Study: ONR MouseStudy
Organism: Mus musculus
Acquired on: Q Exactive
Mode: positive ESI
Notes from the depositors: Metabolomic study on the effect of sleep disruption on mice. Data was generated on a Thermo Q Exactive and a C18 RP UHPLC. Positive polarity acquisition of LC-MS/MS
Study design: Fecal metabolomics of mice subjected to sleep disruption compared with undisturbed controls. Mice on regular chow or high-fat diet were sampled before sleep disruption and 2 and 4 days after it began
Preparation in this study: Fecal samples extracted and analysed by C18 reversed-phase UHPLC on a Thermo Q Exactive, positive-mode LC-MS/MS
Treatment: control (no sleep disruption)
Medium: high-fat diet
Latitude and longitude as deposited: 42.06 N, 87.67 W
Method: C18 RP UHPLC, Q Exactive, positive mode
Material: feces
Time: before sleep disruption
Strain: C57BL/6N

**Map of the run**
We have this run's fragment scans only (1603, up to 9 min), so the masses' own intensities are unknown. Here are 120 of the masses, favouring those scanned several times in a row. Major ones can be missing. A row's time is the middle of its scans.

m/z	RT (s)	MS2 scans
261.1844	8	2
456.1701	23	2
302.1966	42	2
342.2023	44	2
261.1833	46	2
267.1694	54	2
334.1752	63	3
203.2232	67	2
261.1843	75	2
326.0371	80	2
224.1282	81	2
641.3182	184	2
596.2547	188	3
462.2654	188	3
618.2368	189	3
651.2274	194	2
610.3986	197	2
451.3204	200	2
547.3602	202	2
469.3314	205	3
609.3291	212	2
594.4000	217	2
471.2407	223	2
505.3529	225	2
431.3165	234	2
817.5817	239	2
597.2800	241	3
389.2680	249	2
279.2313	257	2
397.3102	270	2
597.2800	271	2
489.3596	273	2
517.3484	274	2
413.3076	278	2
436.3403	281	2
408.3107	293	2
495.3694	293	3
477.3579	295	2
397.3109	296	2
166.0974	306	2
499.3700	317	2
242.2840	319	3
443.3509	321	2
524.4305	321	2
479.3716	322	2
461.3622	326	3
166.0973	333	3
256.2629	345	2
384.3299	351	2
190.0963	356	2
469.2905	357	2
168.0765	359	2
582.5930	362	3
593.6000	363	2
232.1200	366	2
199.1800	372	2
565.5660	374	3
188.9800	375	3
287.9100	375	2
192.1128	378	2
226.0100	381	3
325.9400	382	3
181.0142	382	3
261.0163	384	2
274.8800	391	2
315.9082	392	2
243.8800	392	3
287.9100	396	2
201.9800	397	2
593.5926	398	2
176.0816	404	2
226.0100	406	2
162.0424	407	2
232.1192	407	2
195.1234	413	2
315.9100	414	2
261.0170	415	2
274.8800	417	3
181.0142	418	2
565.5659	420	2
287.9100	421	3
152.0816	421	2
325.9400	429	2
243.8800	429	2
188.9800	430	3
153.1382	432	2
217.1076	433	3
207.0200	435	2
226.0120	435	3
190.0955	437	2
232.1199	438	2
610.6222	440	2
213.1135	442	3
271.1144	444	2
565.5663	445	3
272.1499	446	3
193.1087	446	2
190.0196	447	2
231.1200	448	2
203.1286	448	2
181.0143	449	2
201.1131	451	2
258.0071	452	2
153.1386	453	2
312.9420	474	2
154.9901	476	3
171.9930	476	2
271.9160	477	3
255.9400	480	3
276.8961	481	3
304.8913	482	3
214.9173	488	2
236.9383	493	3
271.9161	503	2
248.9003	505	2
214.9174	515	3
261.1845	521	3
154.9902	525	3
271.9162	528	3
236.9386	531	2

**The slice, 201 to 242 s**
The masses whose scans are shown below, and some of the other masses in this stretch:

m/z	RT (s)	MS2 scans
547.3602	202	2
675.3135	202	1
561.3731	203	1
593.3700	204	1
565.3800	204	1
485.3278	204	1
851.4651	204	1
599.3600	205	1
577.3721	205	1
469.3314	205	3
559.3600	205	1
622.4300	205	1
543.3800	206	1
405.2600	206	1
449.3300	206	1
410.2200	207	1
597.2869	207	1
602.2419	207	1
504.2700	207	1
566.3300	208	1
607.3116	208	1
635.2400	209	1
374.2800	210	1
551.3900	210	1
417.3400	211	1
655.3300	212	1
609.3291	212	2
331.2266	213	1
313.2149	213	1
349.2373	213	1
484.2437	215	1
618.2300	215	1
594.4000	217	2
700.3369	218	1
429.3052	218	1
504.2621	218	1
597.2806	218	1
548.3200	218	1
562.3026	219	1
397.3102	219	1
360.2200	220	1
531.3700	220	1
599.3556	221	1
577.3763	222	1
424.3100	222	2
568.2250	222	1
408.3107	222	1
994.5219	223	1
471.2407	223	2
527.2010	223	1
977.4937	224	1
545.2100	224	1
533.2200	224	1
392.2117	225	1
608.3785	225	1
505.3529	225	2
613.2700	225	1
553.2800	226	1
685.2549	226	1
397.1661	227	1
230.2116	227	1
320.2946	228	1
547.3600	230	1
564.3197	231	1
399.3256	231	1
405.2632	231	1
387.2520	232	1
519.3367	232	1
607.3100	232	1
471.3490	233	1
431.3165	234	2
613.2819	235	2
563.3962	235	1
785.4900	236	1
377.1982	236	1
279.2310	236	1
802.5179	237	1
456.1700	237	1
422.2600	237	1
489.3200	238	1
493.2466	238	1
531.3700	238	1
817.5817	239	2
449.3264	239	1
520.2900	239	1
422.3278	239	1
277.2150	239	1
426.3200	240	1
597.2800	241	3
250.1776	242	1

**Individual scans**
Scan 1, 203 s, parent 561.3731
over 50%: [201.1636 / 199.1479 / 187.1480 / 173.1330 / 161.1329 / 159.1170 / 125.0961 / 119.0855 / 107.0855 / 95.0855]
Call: Low-mass fragments fit 173.1330 C13H17+, 161.1329 C12H17+, 159.1170 C12H15+, 119.0855 C9H11+, 107.0855 C8H11+, 95.0855 C7H11+. Ranked ion formulas (unconfirmed): C40H49O2+ 0.32. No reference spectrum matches.

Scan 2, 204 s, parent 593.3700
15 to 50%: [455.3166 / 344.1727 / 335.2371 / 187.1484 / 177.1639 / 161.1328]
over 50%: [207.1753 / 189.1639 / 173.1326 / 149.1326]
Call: Low-mass fragments fit 173.1326 C13H17+, 161.1328 C12H17+, 149.1326 C11H17+. No confident formula. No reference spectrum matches.

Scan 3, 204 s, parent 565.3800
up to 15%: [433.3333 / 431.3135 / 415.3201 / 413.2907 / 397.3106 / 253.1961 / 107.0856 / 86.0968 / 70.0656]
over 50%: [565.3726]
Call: Low-mass fragments fit 107.0856 C8H11+, 86.0968 C5H12N+, 70.0656 C4H8N+. No confident formula. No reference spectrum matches.

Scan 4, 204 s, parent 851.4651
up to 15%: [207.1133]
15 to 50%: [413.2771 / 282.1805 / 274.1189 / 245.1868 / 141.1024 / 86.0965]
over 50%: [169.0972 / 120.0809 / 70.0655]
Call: Likely formula C43H62N8O10 ([M+H]+, ion C43H63N8O10+).
Possible structures for C43H62N8O10 [M+H]+ (probability): CC(C)CC(NC(=O)C(CC(C)C)NC(=O)C(C)NC(=O)C1CCCN1C(=O)C(Cc1ccccc1)NC(=O)CNC(=O)C(CO)NC(=O)C(N)Cc1ccccc1)C(=O)O (in silico) 0.10 | something else 0.90
Annotated peaks: m/z 70.0655 C4H8N+ | m/z 86.0965 C5H12N+ | m/z 120.0809 C8H10N+ | m/z 141.1024 C7H13N2O+ | m/z 169.0972 C8H13N2O2+ | m/z 207.1133 C11H15N2O2+ | m/z 245.1868 C12H25N2O3+ | m/z 274.1189 C14H16N3O3+ | m/z 282.1805 C14H24N3O3+

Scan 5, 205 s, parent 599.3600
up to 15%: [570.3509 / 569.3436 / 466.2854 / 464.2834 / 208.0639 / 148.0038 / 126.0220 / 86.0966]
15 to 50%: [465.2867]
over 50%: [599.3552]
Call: Low-mass fragments fit 86.0966 C5H12N+. No confident formula. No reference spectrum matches.

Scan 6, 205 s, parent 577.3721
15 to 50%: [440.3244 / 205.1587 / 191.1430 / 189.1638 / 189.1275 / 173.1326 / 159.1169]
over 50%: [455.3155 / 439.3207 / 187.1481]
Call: Low-mass fragments fit 173.1326 C13H17+, 159.1169 C12H15+. No confident formula. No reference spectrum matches.

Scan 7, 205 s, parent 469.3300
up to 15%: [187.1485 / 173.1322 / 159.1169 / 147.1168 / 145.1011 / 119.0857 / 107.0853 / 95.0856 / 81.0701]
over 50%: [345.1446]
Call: The ion is C30H45O4+. Likely class: Prenol lipids.
Annotated peaks: m/z 81.0701 C6H9+ | m/z 95.0856 C7H11+ | m/z 107.0853 C8H11+ | m/z 119.0857 C9H11+ | m/z 145.1011 C11H13+ | m/z 147.1168 C11H15+ | m/z 159.1169 C12H15+ | m/z 173.1322 C13H17+ | m/z 187.1485 C14H19+

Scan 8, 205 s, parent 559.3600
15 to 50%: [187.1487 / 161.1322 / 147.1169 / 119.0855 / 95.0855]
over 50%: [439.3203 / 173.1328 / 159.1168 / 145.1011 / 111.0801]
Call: Ion formula probably C33H51O7+.
Annotated peaks: m/z 95.0855 C7H11+ | m/z 111.0801 C7H11O+ | m/z 119.0855 C9H11+ | m/z 145.1011 C11H13+ | m/z 147.1169 C11H15+ | m/z 159.1168 C12H15+ | m/z 161.1322 C12H17+ | m/z 173.1328 C13H17+ | m/z 187.1487 C14H19+ | m/z 439.3203 C29H43O3+

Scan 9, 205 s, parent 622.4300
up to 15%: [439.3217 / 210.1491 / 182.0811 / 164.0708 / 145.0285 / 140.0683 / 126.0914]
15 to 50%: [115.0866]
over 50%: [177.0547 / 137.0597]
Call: Low-mass fragments fit 115.0866 C5H11N2O+. No confident formula. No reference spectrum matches.

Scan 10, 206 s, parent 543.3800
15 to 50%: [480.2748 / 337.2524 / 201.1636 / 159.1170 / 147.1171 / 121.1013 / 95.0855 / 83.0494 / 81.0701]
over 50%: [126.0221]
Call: Low-mass fragments fit 159.1170 C12H15+, 147.1171 C11H15+, 121.1013 C9H13+, 95.0855 C7H11+, 81.0701 C6H9+. No confident formula. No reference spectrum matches.

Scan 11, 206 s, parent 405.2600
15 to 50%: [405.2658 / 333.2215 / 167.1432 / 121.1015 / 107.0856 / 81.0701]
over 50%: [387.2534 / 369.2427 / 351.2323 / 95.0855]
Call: Likely formula C24H36O5 ([M+H]+, ion C24H37O5+). Likely class: Steroids and steroid derivatives.
Annotated peaks: m/z 81.0701 C6H9+ | m/z 95.0855 C7H11+ | m/z 107.0856 C8H11+ | m/z 121.1015 C9H13+ | m/z 167.1432 C11H19O+ | m/z 333.2215 C24H29O+ | m/z 351.2323 C24H31O2+ | m/z 369.2427 C24H33O3+ | m/z 387.2534 C24H35O4+ | m/z 405.2658 C24H37O5+ (precursor)

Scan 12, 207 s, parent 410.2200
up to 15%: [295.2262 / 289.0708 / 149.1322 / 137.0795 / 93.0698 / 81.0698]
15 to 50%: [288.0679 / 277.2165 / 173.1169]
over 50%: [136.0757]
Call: Low-mass fragments fit 149.1322 C11H17+, 93.0698 C7H9+, 81.0698 C6H9+. No confident formula. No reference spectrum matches.

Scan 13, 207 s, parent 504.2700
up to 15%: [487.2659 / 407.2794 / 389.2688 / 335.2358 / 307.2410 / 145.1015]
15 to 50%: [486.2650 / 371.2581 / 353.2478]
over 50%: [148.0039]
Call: Low-mass fragments fit 145.1015 C11H13+. No confident formula. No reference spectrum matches.

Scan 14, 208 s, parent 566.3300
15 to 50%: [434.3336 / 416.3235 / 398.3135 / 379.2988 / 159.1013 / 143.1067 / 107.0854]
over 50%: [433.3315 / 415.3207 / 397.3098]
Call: Low-mass fragments fit 107.0854 C8H11+. No confident formula. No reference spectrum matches.

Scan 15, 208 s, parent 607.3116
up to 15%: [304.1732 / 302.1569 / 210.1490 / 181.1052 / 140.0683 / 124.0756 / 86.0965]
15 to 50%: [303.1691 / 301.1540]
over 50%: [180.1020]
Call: Ion formula probably C33H43N4O7+. Likely class: Tetrapyrroles and derivatives.
Annotated peaks: m/z 86.0965 C5H12N+ | m/z 124.0756 C7H10NO+ | m/z 180.1020 C10H14NO2+ | m/z 210.1490 C12H20NO2+ | m/z 301.1540 C17H21N2O3+ | m/z 303.1691 C17H23N2O3+

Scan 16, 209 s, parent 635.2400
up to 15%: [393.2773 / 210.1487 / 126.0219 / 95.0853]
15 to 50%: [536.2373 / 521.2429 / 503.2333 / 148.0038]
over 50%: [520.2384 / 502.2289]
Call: Low-mass fragments fit 95.0853 C7H11+. No confident formula. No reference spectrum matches.

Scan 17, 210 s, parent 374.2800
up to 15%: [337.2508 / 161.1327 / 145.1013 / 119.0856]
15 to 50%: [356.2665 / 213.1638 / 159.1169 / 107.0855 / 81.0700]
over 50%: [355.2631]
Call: Low-mass fragments fit 161.1327 C12H17+, 159.1169 C12H15+, 145.1013 C11H13+, 119.0856 C9H11+, 107.0855 C8H11+, 81.0700 C6H9+. No confident formula. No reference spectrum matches.

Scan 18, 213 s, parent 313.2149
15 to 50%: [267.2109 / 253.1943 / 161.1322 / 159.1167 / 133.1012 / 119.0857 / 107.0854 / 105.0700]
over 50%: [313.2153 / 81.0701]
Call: The ion is C21H29O2+.
Annotated peaks: m/z 81.0701 C6H9+ | m/z 105.0700 C8H9+ | m/z 107.0854 C8H11+ | m/z 119.0857 C9H11+ | m/z 133.1012 C10H13+ | m/z 159.1167 C12H15+ | m/z 161.1322 C12H17+ | m/z 253.1943 C19H25+ | m/z 267.2109 C20H27+ | m/z 313.2153 C21H29O2+ (precursor)

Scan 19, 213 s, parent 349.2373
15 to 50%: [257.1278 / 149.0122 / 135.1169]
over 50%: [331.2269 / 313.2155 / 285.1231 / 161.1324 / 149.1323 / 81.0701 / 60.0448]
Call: The ion is C21H33O4+.
Possible structures for C21H32O4 [M+H]+ (probability): CC(=O)C1(O)CCC2C3CCC4CC(O)CCC4(C)C3C(=O)CC21C 0.27 | Alfadolone, CC12CC(=O)C3C(CCC4CC(O)CCC43C)C1CCC2C(=O)CO 0.16 | CC12CCC(O)CC1CCC1C2C(=O)CC2(C)C1CCC(=O)C2(C)O 0.04 | something else 0.53
Annotated peaks: m/z 81.0701 C6H9+ | m/z 135.1169 C10H15+ | m/z 149.1323 C11H17+ | m/z 161.1324 C12H17+ | m/z 313.2155 C21H29O2+ | m/z 331.2269 C21H31O3+

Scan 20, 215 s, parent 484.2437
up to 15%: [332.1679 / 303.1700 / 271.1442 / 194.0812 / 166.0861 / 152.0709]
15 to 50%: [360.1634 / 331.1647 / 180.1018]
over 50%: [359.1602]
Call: Likely formula C26H33N3O6 ([M+H]+, ion C26H34N3O6+). Likely class: Tetrapyrroles and derivatives.
Annotated peaks: m/z 152.0709 C8H10NO2+ | m/z 166.0861 C9H12NO2+ | m/z 180.1018 C10H14NO2+ | m/z 194.0812 C10H12NO3+ | m/z 271.1442 C16H19N2O2+ | m/z 303.1700 C17H23N2O3+ | m/z 331.1647 C18H23N2O4+ | m/z 359.1602 C19H23N2O5+

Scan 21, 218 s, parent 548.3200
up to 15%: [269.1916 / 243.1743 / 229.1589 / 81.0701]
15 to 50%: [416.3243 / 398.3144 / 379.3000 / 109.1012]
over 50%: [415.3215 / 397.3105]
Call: Likely formula C27H46O8S ([M+NH4]+, ion C27H50NO8S+). Likely class: Steroids and steroid derivatives.
Annotated peaks: m/z 81.0701 C6H9+ | m/z 109.1012 C8H13+ | m/z 229.1589 C16H21O+ | m/z 243.1743 C17H23O+ | m/z 415.3215 C24H47O3S+

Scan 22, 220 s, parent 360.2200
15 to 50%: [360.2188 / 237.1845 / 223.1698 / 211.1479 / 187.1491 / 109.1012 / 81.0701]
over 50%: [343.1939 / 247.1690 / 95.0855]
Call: Ion formula probably C18H34NO4S+.
Annotated peaks: m/z 81.0701 C6H9+ | m/z 95.0855 C7H11+ | m/z 109.1012 C8H13+ | m/z 187.1491 C14H19+ | m/z 211.1479 C16H19+ | m/z 223.1698 C14H23O2+ | m/z 237.1845 C15H25O2+ | m/z 247.1690 C16H23O2+ | m/z 343.1939 C18H31O4S+ | m/z 360.2188 C18H34NO4S+ (precursor)

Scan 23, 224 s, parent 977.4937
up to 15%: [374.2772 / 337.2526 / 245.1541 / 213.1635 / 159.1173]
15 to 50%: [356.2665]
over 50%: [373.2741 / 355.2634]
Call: The ion is C48H81O16S2+. Likely class: Steroids and steroid derivatives.
Possible structures for C24H40O8S [2M+H]+ (probability): Cholic acid 3-sulfate, CC(CCC(=O)O)C1CCC2C3C(O)CC4CC(OS(=O)(=O)O)CCC4(C)C3CC(O)C12C 0.13 | something else 0.87
Annotated peaks: m/z 213.1635 C16H21+ | m/z 337.2526 C24H33O+ | m/z 355.2634 C24H35O2+ | m/z 373.2741 C24H37O3+

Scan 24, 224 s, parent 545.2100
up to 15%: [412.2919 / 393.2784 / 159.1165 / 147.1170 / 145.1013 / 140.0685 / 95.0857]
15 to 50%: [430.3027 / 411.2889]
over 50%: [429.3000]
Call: Low-mass fragments fit 159.1165 C12H15+, 147.1170 C11H15+, 145.1013 C11H13+, 95.0857 C7H11+. No confident formula. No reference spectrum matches.

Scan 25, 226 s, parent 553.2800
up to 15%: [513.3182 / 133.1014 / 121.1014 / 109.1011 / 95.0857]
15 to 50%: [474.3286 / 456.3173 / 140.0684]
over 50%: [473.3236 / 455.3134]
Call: Likely formula C27H46O8S ([M+Na]+, ion C27H46NaO8S+). Likely class: Steroids and steroid derivatives.
Annotated peaks: m/z 95.0857 C7H11+ | m/z 109.1011 C8H13+ | m/z 121.1014 C9H13+ | m/z 133.1014 C10H13+ | m/z 455.3134 C27H44NaO4+ | m/z 473.3236 C27H46NaO5+

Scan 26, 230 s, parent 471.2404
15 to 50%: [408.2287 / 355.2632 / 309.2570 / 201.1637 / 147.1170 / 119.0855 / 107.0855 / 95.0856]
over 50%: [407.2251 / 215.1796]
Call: Precursor loses CH2O2 + H2O to 407.2251. Low-mass fragments fit 147.1170 C11H15+, 119.0855 C9H11+, 107.0855 C8H11+, 95.0856 C7H11+. No confident formula. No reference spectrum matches.

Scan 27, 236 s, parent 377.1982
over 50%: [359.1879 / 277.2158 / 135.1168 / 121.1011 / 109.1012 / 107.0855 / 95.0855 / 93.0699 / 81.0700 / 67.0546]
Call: Likely formula C18H32O6S ([M+H]+, ion C18H33O6S+). This ion alone may not settle the call.
Annotated peaks: m/z 67.0546 C5H7+ | m/z 81.0700 C6H9+ | m/z 93.0699 C7H9+ | m/z 95.0855 C7H11+ | m/z 107.0855 C8H11+ | m/z 109.1012 C8H13+ | m/z 121.1011 C9H13+ | m/z 135.1168 C10H15+ | m/z 277.2158 C18H29O2+ | m/z 359.1879 C18H31O5S+

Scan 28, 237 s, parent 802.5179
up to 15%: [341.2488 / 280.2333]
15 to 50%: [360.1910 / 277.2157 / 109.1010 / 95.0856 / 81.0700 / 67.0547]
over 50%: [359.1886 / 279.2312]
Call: Low-mass fragments fit 109.1010 C8H13+, 95.0856 C7H11+, 81.0700 C6H9+, 67.0547 C5H7+. No confident formula. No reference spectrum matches.

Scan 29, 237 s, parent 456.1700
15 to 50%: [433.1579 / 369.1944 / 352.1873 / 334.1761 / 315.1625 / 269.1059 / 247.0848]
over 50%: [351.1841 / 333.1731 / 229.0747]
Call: No confident formula. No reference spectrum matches.

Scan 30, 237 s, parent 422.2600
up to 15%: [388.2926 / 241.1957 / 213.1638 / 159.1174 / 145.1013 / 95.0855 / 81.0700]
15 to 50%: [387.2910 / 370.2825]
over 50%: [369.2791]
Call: Low-mass fragments fit 159.1174 C12H15+, 145.1013 C11H13+, 95.0855 C7H11+, 81.0700 C6H9+. No confident formula. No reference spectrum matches.

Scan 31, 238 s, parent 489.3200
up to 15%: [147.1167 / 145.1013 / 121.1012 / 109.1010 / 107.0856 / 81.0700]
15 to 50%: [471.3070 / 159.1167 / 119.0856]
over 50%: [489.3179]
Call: Ion formula probably C29H45O6+.
Possible structures for C29H44O6 [M+H]+ (probability): CC(=O)OC1CC(=O)OC(C)(C)C2CCC3(C)C(CCC4C(C5(C)CCC(=O)O5)CCC43C)C12C 0.16 | something else 0.84
Annotated peaks: m/z 81.0700 C6H9+ | m/z 107.0856 C8H11+ | m/z 109.1010 C8H13+ | m/z 119.0856 C9H11+ | m/z 121.1012 C9H13+ | m/z 145.1013 C11H13+ | m/z 147.1167 C11H15+ | m/z 159.1167 C12H15+ | m/z 471.3070 C29H43O5+ | m/z 489.3179 C29H45O6+ (precursor)

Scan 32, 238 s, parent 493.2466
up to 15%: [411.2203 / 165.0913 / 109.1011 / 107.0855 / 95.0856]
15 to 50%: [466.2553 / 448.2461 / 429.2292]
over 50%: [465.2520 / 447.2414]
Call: Precursor loses CO to 465.2520, CH2O2 to 447.2414, CH2O2 + H2O to 429.2292. Low-mass fragments fit 95.0856 C7H11+. No confident formula. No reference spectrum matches.

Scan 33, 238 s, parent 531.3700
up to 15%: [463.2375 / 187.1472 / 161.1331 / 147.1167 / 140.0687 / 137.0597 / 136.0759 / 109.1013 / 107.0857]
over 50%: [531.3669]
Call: Low-mass fragments fit 161.1331 C12H17+, 147.1167 C11H15+, 109.1013 C8H13+, 107.0857 C8H11+. No confident formula. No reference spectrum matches.

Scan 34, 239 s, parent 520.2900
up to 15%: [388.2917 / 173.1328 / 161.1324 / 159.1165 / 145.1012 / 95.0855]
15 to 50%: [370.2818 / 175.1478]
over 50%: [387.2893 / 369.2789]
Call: Likely formula C25H42O8S ([M+NH4]+, ion C25H46NO8S+).

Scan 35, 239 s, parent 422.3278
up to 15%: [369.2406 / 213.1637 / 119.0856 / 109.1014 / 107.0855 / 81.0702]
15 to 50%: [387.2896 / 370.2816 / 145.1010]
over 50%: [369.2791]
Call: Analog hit: ChenoDeoxyCholic acid | CC(CCC(=O)O)C1CCC2C3C(O)CC4CC(O)CCC4(C)C3CCC12C | [M+NH4]+ | delta +12.0000 | +C. 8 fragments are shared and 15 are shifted. Ion C25H44NO4+, neutral C25H40O4. The scaffold is a hypothesis.
Annotated peaks: m/z 81.0702 C6H9+ | m/z 107.0855 C8H11+ | m/z 109.1014 C8H13+ | m/z 119.0856 C9H11+ | m/z 145.1010 C11H13+ | m/z 213.1637 C16H21+ | m/z 369.2791 C25H37O2+ | m/z 387.2896 C25H39O3+

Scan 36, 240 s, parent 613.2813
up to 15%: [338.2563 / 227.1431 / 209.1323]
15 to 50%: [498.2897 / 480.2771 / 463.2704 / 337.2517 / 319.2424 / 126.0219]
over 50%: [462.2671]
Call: Tentatively 3-Sulfocholyltaurine, CC(CCC(=O)NCCS(=O)(=O)O)C1CCC2C3C(O)CC4CC(OS(=O)(=O)O)CCC4(C)C3CC(O)C12C or a related isomer (C26H45NO10S2, [M+NH4]+). Likely class: Steroids and steroid derivatives.
Possible structures for C26H45NO10S2 [M+NH4]+ (probability): 3-Sulfocholyltaurine, CC(CCC(=O)NCCS(=O)(=O)O)C1CCC2C3C(O)CC4CC(OS(=O)(=O)O)CCC4(C)C3CC(O)C12C 0.28 | CC(CCC(=O)NCCS(=O)(=O)O)C1CCC2C3C(OS(=O)(=O)O)CC4CC(O)CCC4(C)C3CC(O)C12C 0.14 | CC(CCC(=O)NCCS(=O)(=O)O)C1CCC2C3C(O)CC4CC(O)CCC4(C)C3CC(OS(=O)(=O)O)C12C (in silico) 0.03 | something else 0.55
Annotated peaks: m/z 126.0219 C2H8NO3S+ | m/z 227.1431 C16H19O+ | m/z 462.2671 C22H40NO9+ | m/z 480.2771 C22H42NO10+ | m/z 498.2897 C23H48NO6S2+

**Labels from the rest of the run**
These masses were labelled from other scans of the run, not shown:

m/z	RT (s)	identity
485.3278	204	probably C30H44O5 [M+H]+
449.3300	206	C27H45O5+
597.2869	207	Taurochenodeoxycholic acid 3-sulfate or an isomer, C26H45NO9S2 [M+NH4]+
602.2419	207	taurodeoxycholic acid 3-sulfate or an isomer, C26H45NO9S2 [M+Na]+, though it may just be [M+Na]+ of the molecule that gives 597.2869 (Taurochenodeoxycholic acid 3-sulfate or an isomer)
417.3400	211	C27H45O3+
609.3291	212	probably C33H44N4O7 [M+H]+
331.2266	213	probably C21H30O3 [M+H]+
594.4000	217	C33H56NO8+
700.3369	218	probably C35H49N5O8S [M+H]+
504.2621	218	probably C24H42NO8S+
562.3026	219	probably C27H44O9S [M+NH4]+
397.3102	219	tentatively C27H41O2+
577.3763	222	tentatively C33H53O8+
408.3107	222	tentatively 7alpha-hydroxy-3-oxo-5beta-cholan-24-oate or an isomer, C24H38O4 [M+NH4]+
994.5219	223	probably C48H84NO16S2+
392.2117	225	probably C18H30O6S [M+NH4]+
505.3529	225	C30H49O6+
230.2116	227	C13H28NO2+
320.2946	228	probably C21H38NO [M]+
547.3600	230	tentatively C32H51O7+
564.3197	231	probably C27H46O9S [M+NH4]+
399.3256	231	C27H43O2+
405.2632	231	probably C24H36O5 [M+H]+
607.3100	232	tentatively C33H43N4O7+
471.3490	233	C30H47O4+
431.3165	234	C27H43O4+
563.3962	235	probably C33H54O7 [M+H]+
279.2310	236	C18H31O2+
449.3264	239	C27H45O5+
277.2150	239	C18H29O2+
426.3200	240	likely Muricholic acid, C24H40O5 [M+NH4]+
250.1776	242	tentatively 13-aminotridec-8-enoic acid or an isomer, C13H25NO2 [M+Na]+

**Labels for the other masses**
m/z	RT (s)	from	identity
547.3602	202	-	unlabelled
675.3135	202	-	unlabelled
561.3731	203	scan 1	unlabelled
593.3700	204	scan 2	unlabelled
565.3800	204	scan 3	unlabelled
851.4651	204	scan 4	probably C43H62N8O10 [M+H]+
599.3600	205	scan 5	unlabelled
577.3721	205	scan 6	unlabelled
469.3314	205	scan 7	C30H45O4+
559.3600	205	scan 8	tentatively C33H51O7+
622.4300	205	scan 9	unlabelled
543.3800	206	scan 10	unlabelled
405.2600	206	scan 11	probably C24H36O5 [M+H]+
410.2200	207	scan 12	unlabelled
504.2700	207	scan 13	unlabelled
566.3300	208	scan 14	unlabelled
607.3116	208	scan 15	tentatively C33H43N4O7+
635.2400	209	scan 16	unlabelled
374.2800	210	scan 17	unlabelled
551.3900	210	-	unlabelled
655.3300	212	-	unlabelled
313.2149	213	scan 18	C21H29O2+
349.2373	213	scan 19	C21H33O4+
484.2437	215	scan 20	probably C26H33N3O6 [M+H]+
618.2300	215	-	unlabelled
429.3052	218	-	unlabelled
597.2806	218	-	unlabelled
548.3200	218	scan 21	probably C27H46O8S [M+NH4]+
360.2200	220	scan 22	tentatively C18H34NO4S+
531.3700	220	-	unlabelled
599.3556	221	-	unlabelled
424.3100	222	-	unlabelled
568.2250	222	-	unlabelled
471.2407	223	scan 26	unlabelled
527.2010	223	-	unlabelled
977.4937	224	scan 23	C48H81O16S2+
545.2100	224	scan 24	unlabelled
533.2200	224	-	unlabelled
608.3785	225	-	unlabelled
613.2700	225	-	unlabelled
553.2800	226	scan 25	probably C27H46O8S [M+Na]+
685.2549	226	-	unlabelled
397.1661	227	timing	probably [M+Na]+ of the molecule that gives 392.2117 (C18H30O6S)
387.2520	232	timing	probably [M+H-H2O]+ of the molecule that gives 405.2632 (C24H36O5)
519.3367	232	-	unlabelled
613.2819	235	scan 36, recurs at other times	tentatively 3-Sulfocholyltaurine or an isomer, C26H45NO10S2 [M+NH4]+ (perhaps background, or a peak's tail)
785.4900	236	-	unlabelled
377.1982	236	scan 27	probably C18H32O6S [M+H]+
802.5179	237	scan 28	unlabelled
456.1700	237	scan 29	unlabelled
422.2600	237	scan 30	unlabelled
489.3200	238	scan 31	tentatively C29H45O6+
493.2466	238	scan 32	unlabelled
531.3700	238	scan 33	unlabelled
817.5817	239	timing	probably [2M+H]+ of the molecule that gives 426.3200 (likely Muricholic acid)
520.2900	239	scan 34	probably C25H42O8S [M+NH4]+
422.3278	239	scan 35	probably C25H40O4 [M+NH4]+
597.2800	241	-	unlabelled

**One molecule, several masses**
- At 225 s, 2 masses probably come from one molecule, C18H30O6S: 392.2117 [M+NH4]+ and 397.1661 [M+Na]+.
- At 231 s, 2 masses probably come from one molecule, C24H36O5: 405.2632 [M+H]+ and 387.2520 [M+H-H2O]+.
- At 240 s, 2 masses probably come from one molecule, likely Muricholic acid (C24H40O5): 426.3200 [M+NH4]+ and 817.5817 [2M+H]+.